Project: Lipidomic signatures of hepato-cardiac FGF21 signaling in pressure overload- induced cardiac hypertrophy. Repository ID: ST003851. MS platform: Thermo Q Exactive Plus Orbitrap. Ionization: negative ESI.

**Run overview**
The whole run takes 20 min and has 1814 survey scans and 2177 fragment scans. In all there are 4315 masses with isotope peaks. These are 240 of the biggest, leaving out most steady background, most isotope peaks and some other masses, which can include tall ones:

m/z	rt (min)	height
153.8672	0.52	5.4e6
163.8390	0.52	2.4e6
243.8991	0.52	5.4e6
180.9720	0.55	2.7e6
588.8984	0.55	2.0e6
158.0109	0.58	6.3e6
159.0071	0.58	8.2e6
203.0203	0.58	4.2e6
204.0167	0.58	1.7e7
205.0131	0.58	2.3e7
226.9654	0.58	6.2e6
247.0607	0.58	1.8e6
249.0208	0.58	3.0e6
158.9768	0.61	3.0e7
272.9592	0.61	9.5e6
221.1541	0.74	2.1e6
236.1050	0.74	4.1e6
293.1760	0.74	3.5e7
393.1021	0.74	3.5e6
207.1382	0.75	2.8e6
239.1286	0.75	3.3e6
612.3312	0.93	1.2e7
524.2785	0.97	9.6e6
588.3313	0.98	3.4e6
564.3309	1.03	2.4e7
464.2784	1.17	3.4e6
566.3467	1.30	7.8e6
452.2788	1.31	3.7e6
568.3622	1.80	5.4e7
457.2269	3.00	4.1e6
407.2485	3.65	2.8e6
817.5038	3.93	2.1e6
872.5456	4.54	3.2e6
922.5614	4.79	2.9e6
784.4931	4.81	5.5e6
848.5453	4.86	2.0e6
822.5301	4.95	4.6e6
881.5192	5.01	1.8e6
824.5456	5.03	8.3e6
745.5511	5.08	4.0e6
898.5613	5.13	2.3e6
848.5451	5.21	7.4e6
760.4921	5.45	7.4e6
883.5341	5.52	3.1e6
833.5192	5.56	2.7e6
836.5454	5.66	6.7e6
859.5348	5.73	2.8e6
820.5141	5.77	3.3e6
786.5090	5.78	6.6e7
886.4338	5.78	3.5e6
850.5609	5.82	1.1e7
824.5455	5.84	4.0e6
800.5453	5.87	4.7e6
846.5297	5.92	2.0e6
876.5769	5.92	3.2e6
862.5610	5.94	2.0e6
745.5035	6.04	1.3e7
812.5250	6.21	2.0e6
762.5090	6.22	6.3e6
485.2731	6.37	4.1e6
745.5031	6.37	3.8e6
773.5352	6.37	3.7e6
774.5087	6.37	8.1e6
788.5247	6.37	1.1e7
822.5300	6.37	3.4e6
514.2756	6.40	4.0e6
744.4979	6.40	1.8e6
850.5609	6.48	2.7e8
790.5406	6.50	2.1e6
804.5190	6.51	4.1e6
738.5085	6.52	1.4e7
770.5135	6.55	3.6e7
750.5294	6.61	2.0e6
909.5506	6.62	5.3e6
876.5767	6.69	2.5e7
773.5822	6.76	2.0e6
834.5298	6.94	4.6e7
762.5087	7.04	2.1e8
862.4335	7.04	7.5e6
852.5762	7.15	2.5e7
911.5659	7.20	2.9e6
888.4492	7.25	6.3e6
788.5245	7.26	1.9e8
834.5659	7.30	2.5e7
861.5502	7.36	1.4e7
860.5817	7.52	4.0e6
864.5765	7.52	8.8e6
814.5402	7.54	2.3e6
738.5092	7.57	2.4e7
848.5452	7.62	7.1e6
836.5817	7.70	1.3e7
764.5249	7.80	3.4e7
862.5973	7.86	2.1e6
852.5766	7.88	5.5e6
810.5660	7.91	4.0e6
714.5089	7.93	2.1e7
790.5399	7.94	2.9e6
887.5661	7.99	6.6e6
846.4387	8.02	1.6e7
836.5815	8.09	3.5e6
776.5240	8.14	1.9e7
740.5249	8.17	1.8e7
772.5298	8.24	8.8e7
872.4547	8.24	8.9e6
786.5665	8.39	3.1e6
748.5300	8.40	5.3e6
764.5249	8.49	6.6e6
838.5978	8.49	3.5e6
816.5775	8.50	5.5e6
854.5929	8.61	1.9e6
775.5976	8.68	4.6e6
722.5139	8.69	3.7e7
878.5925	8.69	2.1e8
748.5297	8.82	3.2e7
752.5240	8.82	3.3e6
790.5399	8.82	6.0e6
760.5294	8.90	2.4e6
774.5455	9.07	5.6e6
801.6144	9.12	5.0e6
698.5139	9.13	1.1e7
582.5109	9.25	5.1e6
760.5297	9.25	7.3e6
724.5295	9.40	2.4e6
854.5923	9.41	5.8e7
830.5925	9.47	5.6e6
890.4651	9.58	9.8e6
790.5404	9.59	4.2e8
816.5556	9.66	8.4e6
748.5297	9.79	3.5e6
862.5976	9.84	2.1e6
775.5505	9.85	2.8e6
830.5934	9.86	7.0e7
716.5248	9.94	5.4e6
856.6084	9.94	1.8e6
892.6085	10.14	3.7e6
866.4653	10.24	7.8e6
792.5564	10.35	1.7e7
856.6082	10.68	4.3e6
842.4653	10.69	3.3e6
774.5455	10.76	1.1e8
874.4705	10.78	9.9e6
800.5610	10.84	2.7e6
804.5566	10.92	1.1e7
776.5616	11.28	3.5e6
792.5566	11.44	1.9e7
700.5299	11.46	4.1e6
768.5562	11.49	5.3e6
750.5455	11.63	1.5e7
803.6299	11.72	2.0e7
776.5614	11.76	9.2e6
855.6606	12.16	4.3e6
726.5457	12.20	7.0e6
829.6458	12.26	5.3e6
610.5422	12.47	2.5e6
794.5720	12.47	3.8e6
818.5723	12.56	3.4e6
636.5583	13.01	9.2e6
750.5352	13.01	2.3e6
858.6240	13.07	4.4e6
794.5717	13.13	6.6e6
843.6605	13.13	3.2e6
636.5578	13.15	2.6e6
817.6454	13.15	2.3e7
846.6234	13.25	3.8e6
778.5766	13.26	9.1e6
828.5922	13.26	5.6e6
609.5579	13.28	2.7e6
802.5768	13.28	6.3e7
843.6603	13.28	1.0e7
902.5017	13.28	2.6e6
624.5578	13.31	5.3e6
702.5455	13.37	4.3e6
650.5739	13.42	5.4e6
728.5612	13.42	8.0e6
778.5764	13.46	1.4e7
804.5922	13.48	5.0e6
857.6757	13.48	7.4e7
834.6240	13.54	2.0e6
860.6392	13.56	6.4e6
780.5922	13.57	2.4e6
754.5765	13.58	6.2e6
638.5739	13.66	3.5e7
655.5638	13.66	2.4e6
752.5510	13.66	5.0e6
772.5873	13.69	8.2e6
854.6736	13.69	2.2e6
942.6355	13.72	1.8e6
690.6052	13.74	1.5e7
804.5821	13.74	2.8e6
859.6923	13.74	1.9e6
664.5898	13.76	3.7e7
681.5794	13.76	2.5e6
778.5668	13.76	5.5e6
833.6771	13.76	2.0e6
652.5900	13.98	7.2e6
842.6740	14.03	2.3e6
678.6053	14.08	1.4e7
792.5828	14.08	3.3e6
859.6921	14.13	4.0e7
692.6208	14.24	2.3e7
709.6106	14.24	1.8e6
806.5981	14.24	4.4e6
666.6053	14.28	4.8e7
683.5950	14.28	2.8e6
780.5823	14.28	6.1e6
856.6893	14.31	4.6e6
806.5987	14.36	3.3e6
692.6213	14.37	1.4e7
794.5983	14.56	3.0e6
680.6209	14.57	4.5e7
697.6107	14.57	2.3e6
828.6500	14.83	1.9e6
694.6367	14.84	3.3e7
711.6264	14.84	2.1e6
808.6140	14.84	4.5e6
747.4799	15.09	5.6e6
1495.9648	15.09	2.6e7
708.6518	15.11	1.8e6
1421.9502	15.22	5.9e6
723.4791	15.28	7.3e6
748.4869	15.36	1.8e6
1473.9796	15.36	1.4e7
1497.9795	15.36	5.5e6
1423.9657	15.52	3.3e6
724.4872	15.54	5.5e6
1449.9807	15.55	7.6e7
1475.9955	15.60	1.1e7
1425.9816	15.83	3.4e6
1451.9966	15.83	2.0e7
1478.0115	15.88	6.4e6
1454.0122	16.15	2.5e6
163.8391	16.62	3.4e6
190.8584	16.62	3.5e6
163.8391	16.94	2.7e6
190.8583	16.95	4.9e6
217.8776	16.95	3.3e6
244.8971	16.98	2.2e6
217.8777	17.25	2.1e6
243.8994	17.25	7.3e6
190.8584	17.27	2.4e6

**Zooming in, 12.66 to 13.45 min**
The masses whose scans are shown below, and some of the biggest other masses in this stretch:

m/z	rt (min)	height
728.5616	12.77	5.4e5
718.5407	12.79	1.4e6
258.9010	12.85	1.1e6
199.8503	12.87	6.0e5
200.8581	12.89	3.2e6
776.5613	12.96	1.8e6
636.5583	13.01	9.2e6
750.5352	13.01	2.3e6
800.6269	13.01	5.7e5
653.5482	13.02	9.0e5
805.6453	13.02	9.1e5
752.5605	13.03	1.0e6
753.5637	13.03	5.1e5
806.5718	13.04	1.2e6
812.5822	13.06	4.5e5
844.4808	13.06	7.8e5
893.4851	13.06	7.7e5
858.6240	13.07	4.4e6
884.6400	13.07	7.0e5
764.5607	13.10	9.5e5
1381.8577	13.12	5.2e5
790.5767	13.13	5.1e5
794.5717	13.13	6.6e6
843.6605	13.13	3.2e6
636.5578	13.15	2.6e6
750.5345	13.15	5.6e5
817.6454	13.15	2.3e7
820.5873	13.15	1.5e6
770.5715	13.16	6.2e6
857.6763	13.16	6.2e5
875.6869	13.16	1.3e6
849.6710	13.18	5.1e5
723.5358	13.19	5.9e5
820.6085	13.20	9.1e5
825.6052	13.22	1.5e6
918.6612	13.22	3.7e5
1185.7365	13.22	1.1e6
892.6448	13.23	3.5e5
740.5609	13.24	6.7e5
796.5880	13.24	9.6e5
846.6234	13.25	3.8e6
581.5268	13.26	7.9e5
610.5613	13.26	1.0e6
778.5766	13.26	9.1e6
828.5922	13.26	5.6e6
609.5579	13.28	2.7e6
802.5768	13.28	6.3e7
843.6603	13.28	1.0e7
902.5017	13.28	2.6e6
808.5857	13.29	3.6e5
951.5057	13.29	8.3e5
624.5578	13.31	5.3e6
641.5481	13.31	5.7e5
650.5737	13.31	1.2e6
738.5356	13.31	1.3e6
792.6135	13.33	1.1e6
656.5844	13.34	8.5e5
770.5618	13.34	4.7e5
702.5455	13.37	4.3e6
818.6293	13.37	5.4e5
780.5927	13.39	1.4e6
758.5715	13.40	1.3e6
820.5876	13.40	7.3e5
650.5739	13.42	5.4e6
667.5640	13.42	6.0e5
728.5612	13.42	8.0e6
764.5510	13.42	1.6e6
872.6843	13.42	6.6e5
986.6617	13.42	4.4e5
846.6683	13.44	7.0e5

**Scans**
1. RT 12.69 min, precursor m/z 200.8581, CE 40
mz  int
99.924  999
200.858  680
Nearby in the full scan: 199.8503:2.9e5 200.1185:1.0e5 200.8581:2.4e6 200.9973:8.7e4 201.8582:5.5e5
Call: Likely inorganic or metal-containing ion. Estimated probability 0.80.

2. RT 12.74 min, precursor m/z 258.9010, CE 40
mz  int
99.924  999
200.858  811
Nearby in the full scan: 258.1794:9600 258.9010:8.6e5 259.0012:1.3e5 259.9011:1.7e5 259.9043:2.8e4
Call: Likely inorganic or metal-containing ion. Estimated probability 0.80.

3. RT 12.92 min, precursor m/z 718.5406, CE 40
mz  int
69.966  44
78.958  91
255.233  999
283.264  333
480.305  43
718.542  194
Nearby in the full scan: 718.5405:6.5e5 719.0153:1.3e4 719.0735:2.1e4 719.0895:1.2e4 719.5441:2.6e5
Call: [M-H]- of PE 16:0_18:0, C39H78NO8P (rule-based lipid annotation). Branching and the place of the chain on the backbone are not determined.
Peaks:
- 255.233 C16H31O2-
- 283.264 C18H35O2-
- 718.542 C39H77NO8P- (precursor)

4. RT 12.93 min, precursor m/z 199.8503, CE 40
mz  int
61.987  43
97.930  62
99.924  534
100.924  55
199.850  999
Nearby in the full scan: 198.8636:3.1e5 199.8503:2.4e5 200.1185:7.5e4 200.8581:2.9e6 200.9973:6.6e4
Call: Likely inorganic or metal-containing ion. Estimated probability 0.80.

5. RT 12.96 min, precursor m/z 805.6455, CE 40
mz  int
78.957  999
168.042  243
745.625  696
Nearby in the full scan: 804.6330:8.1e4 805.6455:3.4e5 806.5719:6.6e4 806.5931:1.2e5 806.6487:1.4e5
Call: Fragments are those of a sphingomyelin. Mass fits SM 38:0;O2, C43H89N2O6P, as [M+HCOO]-. Sum composition; the individual chains are not resolved.
Peaks:
- 168.042 C4H11NO4P-

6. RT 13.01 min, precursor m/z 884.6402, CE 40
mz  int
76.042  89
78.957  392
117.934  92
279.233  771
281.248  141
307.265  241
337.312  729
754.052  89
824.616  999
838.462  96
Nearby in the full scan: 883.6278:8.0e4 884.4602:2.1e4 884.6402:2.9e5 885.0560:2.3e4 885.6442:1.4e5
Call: PC 18:2_22:1, C48H90NO8P, [M+HCOO]-; phosphatidylcholine by its class-specific fragments.
Peaks:
- 279.233 C18H31O2-
- 281.248 C18H33O2-
- 824.616 C47H87NO8P- loss of C2H4O2

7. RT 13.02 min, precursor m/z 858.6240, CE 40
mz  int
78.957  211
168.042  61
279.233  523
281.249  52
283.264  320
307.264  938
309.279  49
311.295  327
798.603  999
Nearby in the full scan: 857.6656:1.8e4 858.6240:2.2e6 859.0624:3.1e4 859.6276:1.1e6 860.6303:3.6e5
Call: Lipid: PC 38:2 (C46H88NO8P, [M+HCOO]-). Sum composition; the individual chains are not resolved.
Peaks:
- 168.042 C4H11NO4P-
- 279.233 C18H31O2-
- 283.264 C18H35O2-
- 307.264 C20H35O2-
- 309.279 C20H37O2-
- 311.295 C20H39O2-

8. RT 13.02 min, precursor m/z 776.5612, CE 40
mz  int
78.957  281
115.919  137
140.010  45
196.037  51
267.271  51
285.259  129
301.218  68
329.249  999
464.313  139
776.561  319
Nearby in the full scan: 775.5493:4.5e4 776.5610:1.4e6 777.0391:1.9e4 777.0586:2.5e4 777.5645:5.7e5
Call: Ion C45H79NO7P-, likely [M-H]- of C45H80NO7P; structure open. Estimated probability 0.98. Likely class: Glycerophospholipids.
Peaks:
- 196.037 C5H11NO5P-
- 285.259 C21H33-
- 301.218 C20H29O2-
- 329.249 C22H33O2-
- 464.313 C23H47NO6P-
- 776.561 C45H79NO7P- (precursor)

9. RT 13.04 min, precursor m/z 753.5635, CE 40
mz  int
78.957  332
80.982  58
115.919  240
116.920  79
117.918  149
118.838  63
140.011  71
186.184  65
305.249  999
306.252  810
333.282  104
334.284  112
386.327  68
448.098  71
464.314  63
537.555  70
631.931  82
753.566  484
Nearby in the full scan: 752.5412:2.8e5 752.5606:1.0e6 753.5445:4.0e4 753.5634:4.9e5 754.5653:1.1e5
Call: Ion formula C43H79NO7P-; adduct and structure open. The selected precursor is its M+1 isotope peak.

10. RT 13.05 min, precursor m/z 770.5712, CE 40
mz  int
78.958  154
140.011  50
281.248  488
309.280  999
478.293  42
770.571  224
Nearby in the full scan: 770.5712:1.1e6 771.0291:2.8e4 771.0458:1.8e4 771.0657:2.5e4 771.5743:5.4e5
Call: Lipid: PE 18:1_20:1 (C43H82NO8P, [M-H]-).
Peaks:
- 140.011 C2H7NO4P-
- 281.248 C18H33O2-
- 309.280 C20H37O2-
- 478.293 C23H45NO7P-
- 770.571 C43H81NO8P- (precursor)

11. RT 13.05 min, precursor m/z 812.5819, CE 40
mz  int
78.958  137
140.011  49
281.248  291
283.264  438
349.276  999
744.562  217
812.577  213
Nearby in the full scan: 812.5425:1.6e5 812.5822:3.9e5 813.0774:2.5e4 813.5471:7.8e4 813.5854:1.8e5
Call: Ion C45H83NO9P-, likely [M-H]- of C45H84NO9P; structure open.

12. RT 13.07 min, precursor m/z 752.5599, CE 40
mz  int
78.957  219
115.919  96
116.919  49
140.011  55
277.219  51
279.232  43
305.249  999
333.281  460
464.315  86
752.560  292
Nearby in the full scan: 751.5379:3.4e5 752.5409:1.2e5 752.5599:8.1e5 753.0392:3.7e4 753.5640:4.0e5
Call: Ion C43H79NO7P-, likely [M-H]- of C43H80NO7P; structure open. Estimated probability 0.95. Likely class: Glycerophospholipids.
Peaks:
- 140.011 C2H7NO4P-
- 279.232 C18H31O2-
- 305.249 C20H33O2-
- 464.315 C23H47NO6P-
- 752.560 C43H79NO7P- (precursor)

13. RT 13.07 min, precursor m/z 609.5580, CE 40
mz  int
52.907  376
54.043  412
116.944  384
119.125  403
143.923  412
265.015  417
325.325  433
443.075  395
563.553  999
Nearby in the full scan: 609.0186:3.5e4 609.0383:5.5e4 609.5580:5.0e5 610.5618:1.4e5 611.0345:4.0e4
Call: Best ion formula, uncertain: C37H73N2O4-. Much of the strong signal is not assigned to this ion.

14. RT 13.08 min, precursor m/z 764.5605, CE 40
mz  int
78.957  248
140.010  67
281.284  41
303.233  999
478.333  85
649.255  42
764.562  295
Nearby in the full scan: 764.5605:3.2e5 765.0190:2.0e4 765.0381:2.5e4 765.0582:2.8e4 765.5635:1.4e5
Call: Best ion formula, uncertain: C44H79NO7P-.
Peaks:
- 281.284 C19H37O-
- 303.233 C20H31O2-
- 764.562 C44H79NO7P- (precursor)

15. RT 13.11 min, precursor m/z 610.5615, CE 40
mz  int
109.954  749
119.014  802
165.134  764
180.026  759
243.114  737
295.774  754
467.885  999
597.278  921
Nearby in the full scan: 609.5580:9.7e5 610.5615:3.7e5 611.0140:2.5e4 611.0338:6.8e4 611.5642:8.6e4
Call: Best ion formula, uncertain: C37H73N2O4-. The selected precursor is its M+1 isotope peak.

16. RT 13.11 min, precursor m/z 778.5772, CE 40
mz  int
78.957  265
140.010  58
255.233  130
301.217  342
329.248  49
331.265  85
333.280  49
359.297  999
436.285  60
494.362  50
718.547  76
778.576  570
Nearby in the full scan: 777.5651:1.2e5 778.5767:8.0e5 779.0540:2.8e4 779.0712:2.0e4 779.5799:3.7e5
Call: Ion formula C45H81NO7P-; adduct and structure open.

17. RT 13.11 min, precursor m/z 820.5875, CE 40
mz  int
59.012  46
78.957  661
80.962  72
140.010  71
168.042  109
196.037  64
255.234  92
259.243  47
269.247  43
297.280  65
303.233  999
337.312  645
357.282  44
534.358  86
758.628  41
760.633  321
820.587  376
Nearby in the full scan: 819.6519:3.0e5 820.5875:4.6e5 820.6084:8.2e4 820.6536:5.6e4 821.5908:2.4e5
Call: Fragments are those of a phosphatidylethanolamine. Mass fits PE 20:4_22:1, C47H84NO8P, as [M-H]-.
Peaks:
- 168.042 C4H11NO4P-
- 196.037 C5H11NO5P-
- 259.243 C19H31-
- 269.247 C17H33O2-
- 297.280 C19H37O2-
- 303.233 C20H31O2-
- 820.587 C47H83NO8P- (precursor)

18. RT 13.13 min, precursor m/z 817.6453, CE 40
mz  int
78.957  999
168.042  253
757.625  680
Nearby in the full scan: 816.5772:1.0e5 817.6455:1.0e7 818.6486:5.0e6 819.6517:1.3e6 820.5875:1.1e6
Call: sphingomyelin; SM 39:1;O2; C44H89N2O6P; [M+HCOO]-.
Peaks:
- 168.042 C4H11NO4P-

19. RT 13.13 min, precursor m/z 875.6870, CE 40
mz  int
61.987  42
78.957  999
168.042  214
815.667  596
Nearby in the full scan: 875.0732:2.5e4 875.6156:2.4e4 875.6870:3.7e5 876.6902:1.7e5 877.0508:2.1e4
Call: Best ion formula, uncertain: C48H96N2O9P-. Much of the strong signal is not assigned to this ion.

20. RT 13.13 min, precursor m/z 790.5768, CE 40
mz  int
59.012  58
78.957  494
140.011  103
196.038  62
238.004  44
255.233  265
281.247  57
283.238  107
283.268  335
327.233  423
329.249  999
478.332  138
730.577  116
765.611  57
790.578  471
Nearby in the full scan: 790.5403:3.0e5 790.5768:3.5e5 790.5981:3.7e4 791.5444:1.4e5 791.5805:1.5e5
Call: Best ion formula, uncertain: C46H81NO7P-. The spectrum may be mixed.
Peaks:
- 140.011 C2H7NO4P-
- 196.038 C5H11NO5P-
- 255.233 C16H31O2-
- 281.247 C18H33O2-
- 327.233 C22H31O2-
- 329.249 C22H33O2-
- 790.578 C46H81NO7P- (precursor)

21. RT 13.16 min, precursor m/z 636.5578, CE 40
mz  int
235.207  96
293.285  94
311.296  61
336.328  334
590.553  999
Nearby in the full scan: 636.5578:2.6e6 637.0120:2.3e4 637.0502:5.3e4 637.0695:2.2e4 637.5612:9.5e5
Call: Ion formula C39H74NO5-; adduct and structure open.

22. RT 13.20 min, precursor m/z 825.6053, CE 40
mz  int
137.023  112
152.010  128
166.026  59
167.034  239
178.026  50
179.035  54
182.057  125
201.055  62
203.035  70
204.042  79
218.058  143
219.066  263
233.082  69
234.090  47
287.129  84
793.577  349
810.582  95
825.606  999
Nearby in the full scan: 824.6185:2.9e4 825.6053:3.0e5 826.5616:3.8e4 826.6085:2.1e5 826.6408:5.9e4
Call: Best ion formula, uncertain: C54H81O6-. Estimated probability 0.66. Likely class: Prenol lipids.
Peaks:
- 166.026 C8H6O4-•
- 167.034 C8H7O4-
- 179.035 C9H7O4-
- 182.057 C9H10O4-•
- 201.055 C12H9O3-
- 203.035 C11H7O4-
- 204.042 C11H8O4-•
- 218.058 C12H10O4-•
- 219.066 C12H11O4-
- 233.082 C13H13O4-
- 234.090 C13H14O4-•
- 287.129 C17H19O4-
- 793.577 C53H77O5- loss of CH4O
- 825.606 C54H81O6- (precursor)

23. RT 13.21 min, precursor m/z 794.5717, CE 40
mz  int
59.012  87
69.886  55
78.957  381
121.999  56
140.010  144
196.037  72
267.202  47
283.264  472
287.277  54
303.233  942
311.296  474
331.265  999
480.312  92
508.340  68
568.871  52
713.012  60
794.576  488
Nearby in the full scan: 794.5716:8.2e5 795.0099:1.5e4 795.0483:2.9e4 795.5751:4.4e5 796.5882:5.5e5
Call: Lipid: PE 40:4 (C45H82NO8P, [M-H]-).
Peaks:
- 140.010 C6H4O4-•
- 196.037 C5H11NO5P-
- 283.264 C18H35O2-
- 303.233 C20H31O2-
- 311.296 C20H39O2-
- 508.340 C25H51NO7P-
- 794.576 C45H81NO8P- (precursor)

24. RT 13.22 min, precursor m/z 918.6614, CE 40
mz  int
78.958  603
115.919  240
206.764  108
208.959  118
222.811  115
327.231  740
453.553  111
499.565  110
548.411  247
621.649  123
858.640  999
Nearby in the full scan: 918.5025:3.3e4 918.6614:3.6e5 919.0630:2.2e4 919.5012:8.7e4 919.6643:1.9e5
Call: Ion formula C53H93NO9P-; adduct and structure open.

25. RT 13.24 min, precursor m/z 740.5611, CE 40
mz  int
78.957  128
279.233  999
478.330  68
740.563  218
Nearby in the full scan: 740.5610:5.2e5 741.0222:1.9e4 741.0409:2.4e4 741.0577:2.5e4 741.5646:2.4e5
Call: Probably PC O-34:3, C42H80NO7P, as [M-H]-. Estimated probability 0.85.
Peaks:
- 279.233 C18H31O2-
- 478.330 C24H49NO6P-
- 740.563 C42H79NO7P- (precursor)

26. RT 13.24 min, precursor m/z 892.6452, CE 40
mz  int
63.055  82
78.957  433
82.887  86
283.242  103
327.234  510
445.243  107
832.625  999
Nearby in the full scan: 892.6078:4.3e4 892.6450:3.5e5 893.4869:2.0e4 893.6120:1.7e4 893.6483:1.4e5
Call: Ion formula C51H91NO9P-; adduct and structure open.

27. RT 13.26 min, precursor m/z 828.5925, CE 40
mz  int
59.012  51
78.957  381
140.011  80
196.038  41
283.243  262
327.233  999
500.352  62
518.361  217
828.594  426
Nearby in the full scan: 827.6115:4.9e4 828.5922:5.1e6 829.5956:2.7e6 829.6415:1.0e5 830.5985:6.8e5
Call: Ion C49H83NO7P-, likely [M-H]- of C49H84NO7P; structure open. Estimated probability 0.98. Likely class: Glycerophospholipids.
Peaks:
- 140.011 C2H7NO4P-
- 196.038 C5H11NO5P-
- 283.243 C21H31-
- 327.233 C22H31O2-
- 500.352 C27H51NO5P-
- 518.361 C27H53NO6P-
- 828.594 C49H83NO7P- (precursor)

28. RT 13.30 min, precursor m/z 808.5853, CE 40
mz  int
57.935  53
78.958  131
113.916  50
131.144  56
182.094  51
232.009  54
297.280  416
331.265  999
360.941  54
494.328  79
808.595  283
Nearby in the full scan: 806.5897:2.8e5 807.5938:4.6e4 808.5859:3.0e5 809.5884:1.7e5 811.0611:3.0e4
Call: Ion C46H83NO8P-, likely [M-H]- of C46H84NO8P; structure open. Estimated probability 0.96. Likely class: Glycerophospholipids.
Peaks:
- 131.144 C8H19O-
- 182.094 C6H17NO3P-
- 297.280 C19H37O2-

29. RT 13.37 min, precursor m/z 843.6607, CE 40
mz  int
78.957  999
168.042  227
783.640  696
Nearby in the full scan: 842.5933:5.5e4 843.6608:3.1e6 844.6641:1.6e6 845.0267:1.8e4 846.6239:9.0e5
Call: Ion formula C47H92N2O8P-; adduct and structure open. Much of the strong signal is not assigned to this ion.

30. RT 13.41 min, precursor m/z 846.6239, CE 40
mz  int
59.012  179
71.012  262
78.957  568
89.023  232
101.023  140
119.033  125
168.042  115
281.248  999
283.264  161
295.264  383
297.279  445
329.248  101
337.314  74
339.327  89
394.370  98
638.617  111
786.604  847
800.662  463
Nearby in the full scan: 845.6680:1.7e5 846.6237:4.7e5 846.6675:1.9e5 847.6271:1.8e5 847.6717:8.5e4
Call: Fragments are those of a phosphatidylcholine. Mass fits PC 37:1, C45H88NO8P, as [M+HCOO]-.
Peaks:
- 168.042 C4H11NO4P-
- 281.248 C18H33O2-
- 283.264 C18H35O2-
- 295.264 C19H35O2-
- 297.279 C19H37O2-
- 329.248 C22H33O2-
- 339.327 C22H43O2-

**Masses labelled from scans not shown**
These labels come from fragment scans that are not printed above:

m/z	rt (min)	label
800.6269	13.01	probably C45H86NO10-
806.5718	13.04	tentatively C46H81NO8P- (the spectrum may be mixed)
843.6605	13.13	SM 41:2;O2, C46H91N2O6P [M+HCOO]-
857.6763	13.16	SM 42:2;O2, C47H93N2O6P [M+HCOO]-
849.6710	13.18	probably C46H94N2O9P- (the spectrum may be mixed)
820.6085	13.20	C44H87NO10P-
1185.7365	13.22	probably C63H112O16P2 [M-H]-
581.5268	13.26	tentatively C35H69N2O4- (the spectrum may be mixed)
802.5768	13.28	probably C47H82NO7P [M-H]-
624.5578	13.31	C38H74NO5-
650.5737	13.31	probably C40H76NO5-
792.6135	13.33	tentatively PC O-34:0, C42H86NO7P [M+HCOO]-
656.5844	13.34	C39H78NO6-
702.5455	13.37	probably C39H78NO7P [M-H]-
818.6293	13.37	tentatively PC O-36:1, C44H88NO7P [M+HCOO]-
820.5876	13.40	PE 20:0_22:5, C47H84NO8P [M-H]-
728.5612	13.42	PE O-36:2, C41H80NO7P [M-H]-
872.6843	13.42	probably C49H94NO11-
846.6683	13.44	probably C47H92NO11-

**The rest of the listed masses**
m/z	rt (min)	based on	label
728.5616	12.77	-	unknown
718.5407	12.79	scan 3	PE 16:0_18:0, C39H78NO8P [M-H]-
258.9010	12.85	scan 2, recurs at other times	probably an inorganic or metal-containing ion (perhaps background, or a peak's tail)
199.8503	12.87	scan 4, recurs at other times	probably an inorganic or metal-containing ion (perhaps background, or a peak's tail)
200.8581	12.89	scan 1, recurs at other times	probably an inorganic or metal-containing ion (perhaps background, or a peak's tail)
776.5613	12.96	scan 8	probably C45H80NO7P [M-H]-
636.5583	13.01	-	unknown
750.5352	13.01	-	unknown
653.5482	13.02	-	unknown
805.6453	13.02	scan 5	SM 38:0;O2, C43H89N2O6P [M+HCOO]-
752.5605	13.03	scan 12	probably C43H80NO7P [M-H]-
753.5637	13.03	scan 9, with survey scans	probably an isotope peak of 752.5605
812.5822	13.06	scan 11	probably C45H84NO9P [M-H]-
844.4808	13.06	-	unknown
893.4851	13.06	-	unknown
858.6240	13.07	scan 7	PC 38:2, C46H88NO8P [M+HCOO]-
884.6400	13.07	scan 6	PC 18:2_22:1, C48H90NO8P [M+HCOO]-
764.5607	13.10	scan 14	tentatively C44H79NO7P-
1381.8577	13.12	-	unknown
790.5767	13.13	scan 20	tentatively C46H81NO7P- (the spectrum may be mixed)
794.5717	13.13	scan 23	PE 40:4, C45H82NO8P [M-H]-
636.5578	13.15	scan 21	probably C39H74NO5-
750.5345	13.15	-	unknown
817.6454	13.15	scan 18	SM 39:1;O2, C44H89N2O6P [M+HCOO]-
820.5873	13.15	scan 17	PE 20:4_22:1, C47H84NO8P [M-H]-
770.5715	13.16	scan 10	PE 18:1_20:1, C43H82NO8P [M-H]-
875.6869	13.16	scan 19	tentatively C48H96N2O9P- (the spectrum may be mixed)
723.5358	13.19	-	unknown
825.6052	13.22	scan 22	tentatively C54H81O6-
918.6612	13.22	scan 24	probably C53H93NO9P-
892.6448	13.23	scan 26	probably C51H91NO9P-
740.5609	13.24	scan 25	likely PC O-34:3, C42H80NO7P [M-H]-
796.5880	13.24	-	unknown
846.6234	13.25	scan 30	PC 37:1, C45H88NO8P [M+HCOO]-
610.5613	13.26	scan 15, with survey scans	probably an isotope peak of 609.5579
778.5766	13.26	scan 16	probably C45H81NO7P-
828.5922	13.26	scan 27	probably C49H84NO7P [M-H]-
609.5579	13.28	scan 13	tentatively C37H73N2O4- (the spectrum may be mixed)
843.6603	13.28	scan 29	probably C47H92N2O8P- (the spectrum may be mixed)
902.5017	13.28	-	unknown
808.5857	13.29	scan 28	probably C46H84NO8P [M-H]-
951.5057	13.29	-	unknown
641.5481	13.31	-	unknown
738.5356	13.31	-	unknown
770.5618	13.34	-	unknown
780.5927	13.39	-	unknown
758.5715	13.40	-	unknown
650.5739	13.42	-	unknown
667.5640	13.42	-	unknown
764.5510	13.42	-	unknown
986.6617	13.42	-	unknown